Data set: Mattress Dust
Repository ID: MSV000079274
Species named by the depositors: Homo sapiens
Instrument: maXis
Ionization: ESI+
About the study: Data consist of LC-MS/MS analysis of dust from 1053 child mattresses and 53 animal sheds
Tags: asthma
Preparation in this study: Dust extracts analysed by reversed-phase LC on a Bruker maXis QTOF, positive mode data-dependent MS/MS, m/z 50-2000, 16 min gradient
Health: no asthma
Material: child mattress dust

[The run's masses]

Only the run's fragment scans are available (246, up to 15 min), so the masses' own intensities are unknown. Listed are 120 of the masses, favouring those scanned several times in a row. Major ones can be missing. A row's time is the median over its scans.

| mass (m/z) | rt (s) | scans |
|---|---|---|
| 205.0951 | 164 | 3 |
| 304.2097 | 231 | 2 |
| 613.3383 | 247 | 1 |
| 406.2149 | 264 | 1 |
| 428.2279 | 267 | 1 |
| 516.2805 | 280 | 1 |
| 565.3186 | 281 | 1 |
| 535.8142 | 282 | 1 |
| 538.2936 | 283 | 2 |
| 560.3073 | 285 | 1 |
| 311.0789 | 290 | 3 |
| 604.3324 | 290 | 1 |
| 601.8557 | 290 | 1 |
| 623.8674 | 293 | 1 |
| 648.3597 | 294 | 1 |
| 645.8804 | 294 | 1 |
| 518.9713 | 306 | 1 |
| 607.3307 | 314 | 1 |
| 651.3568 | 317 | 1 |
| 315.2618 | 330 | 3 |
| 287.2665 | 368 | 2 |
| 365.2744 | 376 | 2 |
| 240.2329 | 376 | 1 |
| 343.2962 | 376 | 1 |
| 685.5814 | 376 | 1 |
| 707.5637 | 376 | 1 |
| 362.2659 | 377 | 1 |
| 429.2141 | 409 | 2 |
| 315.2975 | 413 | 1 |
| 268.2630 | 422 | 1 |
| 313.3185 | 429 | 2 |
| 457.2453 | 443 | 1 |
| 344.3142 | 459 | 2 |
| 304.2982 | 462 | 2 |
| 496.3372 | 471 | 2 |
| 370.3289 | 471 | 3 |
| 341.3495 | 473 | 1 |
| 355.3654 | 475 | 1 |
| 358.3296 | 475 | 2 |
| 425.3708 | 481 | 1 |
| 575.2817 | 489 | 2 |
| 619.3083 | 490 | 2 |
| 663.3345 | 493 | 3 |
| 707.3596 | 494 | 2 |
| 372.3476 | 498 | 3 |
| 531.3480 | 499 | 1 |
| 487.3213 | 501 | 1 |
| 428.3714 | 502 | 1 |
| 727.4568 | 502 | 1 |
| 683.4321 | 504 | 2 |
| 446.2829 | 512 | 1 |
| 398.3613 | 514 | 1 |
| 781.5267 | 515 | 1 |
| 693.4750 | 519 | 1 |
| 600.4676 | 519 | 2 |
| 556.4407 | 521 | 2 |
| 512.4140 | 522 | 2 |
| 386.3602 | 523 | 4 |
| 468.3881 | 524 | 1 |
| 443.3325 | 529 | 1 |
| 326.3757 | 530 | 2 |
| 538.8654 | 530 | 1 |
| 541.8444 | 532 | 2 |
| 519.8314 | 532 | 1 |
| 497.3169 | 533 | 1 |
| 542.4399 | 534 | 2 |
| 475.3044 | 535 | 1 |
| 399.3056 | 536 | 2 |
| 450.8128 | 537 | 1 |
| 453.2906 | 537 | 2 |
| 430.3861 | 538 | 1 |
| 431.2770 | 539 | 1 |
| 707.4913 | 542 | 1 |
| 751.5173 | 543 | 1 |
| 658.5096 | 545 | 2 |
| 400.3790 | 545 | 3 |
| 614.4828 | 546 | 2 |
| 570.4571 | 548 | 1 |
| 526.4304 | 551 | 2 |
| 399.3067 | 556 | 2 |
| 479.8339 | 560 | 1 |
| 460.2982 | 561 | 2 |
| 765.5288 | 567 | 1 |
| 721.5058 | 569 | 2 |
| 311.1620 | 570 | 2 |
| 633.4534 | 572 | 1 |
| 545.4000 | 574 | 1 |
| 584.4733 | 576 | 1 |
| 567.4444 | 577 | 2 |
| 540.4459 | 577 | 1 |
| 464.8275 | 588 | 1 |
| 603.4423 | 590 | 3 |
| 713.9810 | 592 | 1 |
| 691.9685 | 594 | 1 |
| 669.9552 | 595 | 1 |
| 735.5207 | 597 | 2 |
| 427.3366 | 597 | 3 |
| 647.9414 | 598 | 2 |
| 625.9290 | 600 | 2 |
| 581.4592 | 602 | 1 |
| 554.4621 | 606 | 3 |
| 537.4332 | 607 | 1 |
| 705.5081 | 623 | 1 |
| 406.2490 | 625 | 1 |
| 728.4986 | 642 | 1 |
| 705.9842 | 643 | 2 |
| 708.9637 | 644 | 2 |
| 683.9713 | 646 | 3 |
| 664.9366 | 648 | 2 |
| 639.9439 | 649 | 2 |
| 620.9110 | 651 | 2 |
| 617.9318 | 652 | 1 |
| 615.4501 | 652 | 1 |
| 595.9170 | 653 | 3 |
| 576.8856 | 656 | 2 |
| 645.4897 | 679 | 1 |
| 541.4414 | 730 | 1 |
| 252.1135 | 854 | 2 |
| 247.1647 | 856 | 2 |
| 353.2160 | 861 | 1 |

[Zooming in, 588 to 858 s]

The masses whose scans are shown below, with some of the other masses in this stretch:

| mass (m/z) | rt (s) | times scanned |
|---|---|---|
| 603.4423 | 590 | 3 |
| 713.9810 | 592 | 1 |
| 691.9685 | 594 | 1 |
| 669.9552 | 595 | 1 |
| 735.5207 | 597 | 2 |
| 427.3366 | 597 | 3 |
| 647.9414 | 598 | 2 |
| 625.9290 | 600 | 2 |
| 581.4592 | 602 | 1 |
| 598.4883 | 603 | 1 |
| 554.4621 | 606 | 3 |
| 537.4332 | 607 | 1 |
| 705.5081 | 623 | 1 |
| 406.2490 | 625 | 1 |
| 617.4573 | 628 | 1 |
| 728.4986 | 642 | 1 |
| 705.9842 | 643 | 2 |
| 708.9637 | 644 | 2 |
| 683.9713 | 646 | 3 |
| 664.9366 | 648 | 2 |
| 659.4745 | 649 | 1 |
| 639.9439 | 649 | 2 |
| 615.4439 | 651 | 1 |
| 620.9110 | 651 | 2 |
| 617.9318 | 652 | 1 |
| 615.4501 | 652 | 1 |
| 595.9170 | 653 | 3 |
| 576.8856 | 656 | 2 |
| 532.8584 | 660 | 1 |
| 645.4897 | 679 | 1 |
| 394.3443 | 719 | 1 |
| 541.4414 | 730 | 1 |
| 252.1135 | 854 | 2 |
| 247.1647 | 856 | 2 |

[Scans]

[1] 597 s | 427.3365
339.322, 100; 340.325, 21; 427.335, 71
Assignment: [M+Na]+ of C23H48O5; a weak lead is 2-[2-[2-(2-pentadecoxyethoxy)ethoxy]ethoxy]ethanol, CCCCCCCCCCCCCCCOCCOCCOCCOCCO or something close to it. (p = 0.60) Class: Organooxygen compounds. Another ion of the same compound would help confirm this.

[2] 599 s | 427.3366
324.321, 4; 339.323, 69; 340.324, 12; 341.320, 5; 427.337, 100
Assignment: [M+Na]+ of C23H48O5; a weak lead is 2-[2-[2-(2-pentadecoxyethoxy)ethoxy]ethoxy]ethanol, CCCCCCCCCCCCCCCOCCOCCOCCOCCO or something close to it. Another ion of the same compound would help confirm this. (p = 0.56)

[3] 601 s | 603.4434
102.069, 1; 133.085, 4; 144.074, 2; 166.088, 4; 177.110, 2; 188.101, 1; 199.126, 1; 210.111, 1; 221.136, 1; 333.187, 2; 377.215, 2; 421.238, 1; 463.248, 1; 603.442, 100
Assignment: Likely formula C31H64O9 ([M+Na]+, ion C31H64NaO9+). (p = 0.74).
Ranked candidates for C31H64O9 [M+Na]+:
- CCCCCCCCCCCCCCCOCCOCCOCCOCCOCCOCCOCCOCCO, p=0.28
- CCCCCCCCCCCCCOCCOCCOCCOCCOCCOCCOCCOCCOCC, p=0.16
- CCCCCCCCCCCCOCC(C)OCC(C)OCC(C)OCCOCCOCCOCCOCCO, p=0.04
- other, p=0.52

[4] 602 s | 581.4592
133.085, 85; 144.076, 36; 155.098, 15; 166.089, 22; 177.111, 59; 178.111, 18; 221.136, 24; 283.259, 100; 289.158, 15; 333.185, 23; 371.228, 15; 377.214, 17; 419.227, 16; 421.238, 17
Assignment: Tentative composition C31H65O9+. A better scan would help confirm this. Much of the strong signal is not assigned to this ion.

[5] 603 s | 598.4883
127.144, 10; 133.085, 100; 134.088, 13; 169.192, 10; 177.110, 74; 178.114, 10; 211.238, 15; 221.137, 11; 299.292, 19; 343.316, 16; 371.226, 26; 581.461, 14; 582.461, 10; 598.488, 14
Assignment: [M+NH4]+ of C31H64O9; a weak lead is CCCCCCCCCCCCCCCOCCOCCOCCOCCOCCOCCOCCOCCO or something close to it. (p = 0.51). Class: Organooxygen compounds.
Ranked candidates for C31H64O9 [M+NH4]+:
- CCCCCCCCCCCCCCCOCCOCCOCCOCCOCCOCCOCCOCCO, p=0.41
- other, p=0.59

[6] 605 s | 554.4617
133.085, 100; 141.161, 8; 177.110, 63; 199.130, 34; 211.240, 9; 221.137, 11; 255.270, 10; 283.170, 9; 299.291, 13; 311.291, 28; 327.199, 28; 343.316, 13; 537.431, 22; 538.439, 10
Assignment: [M+NH4]+ of C29H60O8; a weak lead is CCCCCCCCCCCCCCCOCCOCCOCCOCCOCCOCCOCCO or something close to it. (p = 0.53)

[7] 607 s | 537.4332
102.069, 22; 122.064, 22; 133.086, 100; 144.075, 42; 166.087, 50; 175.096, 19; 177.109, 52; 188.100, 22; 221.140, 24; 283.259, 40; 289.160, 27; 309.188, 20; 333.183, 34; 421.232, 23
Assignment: Appears at about the same time as scan 6, and the two masses fit one molecule, C29H60O8, as [M+NH4]+ there and [M+H]+ here. So this ion is probably C29H61O8+.

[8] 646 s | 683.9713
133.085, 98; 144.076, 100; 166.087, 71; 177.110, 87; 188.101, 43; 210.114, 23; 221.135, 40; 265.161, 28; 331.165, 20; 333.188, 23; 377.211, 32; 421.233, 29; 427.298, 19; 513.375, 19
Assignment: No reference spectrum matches. Formula: undetermined.

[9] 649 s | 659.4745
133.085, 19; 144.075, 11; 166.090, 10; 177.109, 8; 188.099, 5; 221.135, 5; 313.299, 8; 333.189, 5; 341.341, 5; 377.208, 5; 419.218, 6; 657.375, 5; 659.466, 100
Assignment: Tentative composition C34H68NaO10+. A better scan would help confirm this.

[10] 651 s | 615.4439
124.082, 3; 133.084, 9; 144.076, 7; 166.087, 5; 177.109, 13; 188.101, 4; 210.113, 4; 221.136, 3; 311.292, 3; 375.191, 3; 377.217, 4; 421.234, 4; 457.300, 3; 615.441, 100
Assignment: Ion formula C32H64NaO9+; adduct and structure open. Another ion of the same compound would help confirm this.

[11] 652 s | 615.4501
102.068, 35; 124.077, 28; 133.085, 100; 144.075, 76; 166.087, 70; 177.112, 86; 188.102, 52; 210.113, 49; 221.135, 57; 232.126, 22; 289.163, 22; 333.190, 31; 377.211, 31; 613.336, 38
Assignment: Tentative composition C32H64NaO9+. Another ion of the same compound would help confirm this.

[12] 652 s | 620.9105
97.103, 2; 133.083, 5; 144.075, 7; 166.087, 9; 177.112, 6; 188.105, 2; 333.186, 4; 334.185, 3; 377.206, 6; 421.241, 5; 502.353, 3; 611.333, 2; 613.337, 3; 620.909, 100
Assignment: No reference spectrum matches. Formula: undetermined. Low-mass fragments fit 144.075 C5H10N3O2+, 97.103 C7H13+.

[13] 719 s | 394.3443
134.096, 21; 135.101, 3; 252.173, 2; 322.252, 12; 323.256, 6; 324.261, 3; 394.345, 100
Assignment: [M+H]+ of C28H43N, probably DODPA, CC(C)(C)CC(C)(C)c1ccc(Nc2ccc(C(C)(C)CC(C)(C)C)cc2)cc1. (p = 0.71).
Ranked candidates for C28H43N [M+H]+:
- DODPA, CC(C)(C)CC(C)(C)c1ccc(Nc2ccc(C(C)(C)CC(C)(C)C)cc2)cc1, p=0.71
- CCCCCC(C)(C)c1ccc(Nc2ccc(C(C)(C)CCCCC)cc2)cc1, p=0.12
- CCC(C)(C)C(C)(C)c1ccc(Nc2ccc(C(C)(C)C(C)(C)CC)cc2)cc1, p=0.04
- other, p=0.13

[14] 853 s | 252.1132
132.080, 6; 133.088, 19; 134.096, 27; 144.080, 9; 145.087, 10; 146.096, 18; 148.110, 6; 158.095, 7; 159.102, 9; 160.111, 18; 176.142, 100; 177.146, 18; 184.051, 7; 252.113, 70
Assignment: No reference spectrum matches. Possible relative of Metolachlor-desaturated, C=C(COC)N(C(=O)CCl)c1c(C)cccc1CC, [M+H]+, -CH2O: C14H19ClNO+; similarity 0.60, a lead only. Tentative formulas, best first: C14H19ClNO+, score 0.10.

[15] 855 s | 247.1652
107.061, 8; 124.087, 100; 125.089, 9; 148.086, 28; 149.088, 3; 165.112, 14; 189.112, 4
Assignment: Tentative composition C12H19N6+. (p = 0.74)

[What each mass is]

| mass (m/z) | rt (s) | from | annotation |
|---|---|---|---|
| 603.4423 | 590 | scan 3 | probably C31H64O9 [M+Na]+ |
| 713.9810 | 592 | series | likely an ethoxylated polymer, one of a series with steps of C2H4O |
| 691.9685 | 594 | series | likely an ethoxylated polymer, one of a series with steps of C2H4O |
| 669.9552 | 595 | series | likely an ethoxylated polymer, one of a series with steps of C2H4O |
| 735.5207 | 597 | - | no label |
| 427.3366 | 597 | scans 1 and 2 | tentatively 2-[2-[2-(2-pentadecoxyethoxy)ethoxy]ethoxy]ethanol or an isomer, C23H48O5 [M+Na]+, usually a lab contaminant |
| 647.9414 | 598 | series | likely an ethoxylated polymer, one of a series with steps of C2H4O |
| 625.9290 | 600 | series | likely an ethoxylated polymer, one of a series with steps of C2H4O |
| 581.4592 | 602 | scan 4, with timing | probably [M+H]+ of the molecule that gives 598.4883 (tentatively CCCCCCCCCCCCCCCOCCOCCOCCOCCOCCOCCOCCOCCO or an isomer), usually a lab contaminant |
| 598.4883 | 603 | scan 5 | tentatively CCCCCCCCCCCCCCCOCCOCCOCCOCCOCCOCCOCCOCCO or an isomer, C31H64O9 [M+NH4]+, usually a lab contaminant |
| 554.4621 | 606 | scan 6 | tentatively CCCCCCCCCCCCCCCOCCOCCOCCOCCOCCOCCOCCO or an isomer, C29H60O8 [M+NH4]+, usually a lab contaminant |
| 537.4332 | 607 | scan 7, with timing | probably [M+H]+ of the molecule that gives 554.4621 (tentatively CCCCCCCCCCCCCCCOCCOCCOCCOCCOCCOCCOCCO or an isomer), usually a lab contaminant |
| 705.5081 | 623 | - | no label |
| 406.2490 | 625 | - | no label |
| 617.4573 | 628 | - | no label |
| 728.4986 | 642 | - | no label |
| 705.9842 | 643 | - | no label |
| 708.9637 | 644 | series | likely an ethoxylated polymer, one of a series with steps of C2H4O |
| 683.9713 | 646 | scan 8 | no label |
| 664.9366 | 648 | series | likely an ethoxylated polymer, one of a series with steps of C2H4O |
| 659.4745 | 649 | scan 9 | tentatively C34H68NaO10+ |
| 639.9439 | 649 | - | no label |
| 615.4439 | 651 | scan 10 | probably C32H64NaO9+ |
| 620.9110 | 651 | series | likely an ethoxylated polymer, one of a series with steps of C2H4O |
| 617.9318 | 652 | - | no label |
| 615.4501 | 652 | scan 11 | tentatively C32H64NaO9+ |
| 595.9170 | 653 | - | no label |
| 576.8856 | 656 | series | likely an ethoxylated polymer, one of a series with steps of C2H4O |
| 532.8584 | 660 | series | likely an ethoxylated polymer, one of a series with steps of C2H4O |
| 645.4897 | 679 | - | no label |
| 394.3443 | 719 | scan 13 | likely DODPA, C28H43N [M+H]+, usually a lab contaminant |
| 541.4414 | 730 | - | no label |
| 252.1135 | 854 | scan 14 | no label |
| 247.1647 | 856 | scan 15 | tentatively C12H19N6+ |

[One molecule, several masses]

- At 603 s, 2 masses probably come from one molecule, tentatively CCCCCCCCCCCCCCCOCCOCCOCCOCCOCCOCCOCCOCCO or an isomer (C31H64O9), usually a lab contaminant: 598.4883 [M+NH4]+ and 581.4592 [M+H]+.
- At 606 s, 2 masses probably come from one molecule, tentatively CCCCCCCCCCCCCCCOCCOCCOCCOCCOCCOCCOCCO or an isomer (C29H60O8), usually a lab contaminant: 554.4621 [M+NH4]+ and 537.4332 [M+H]+.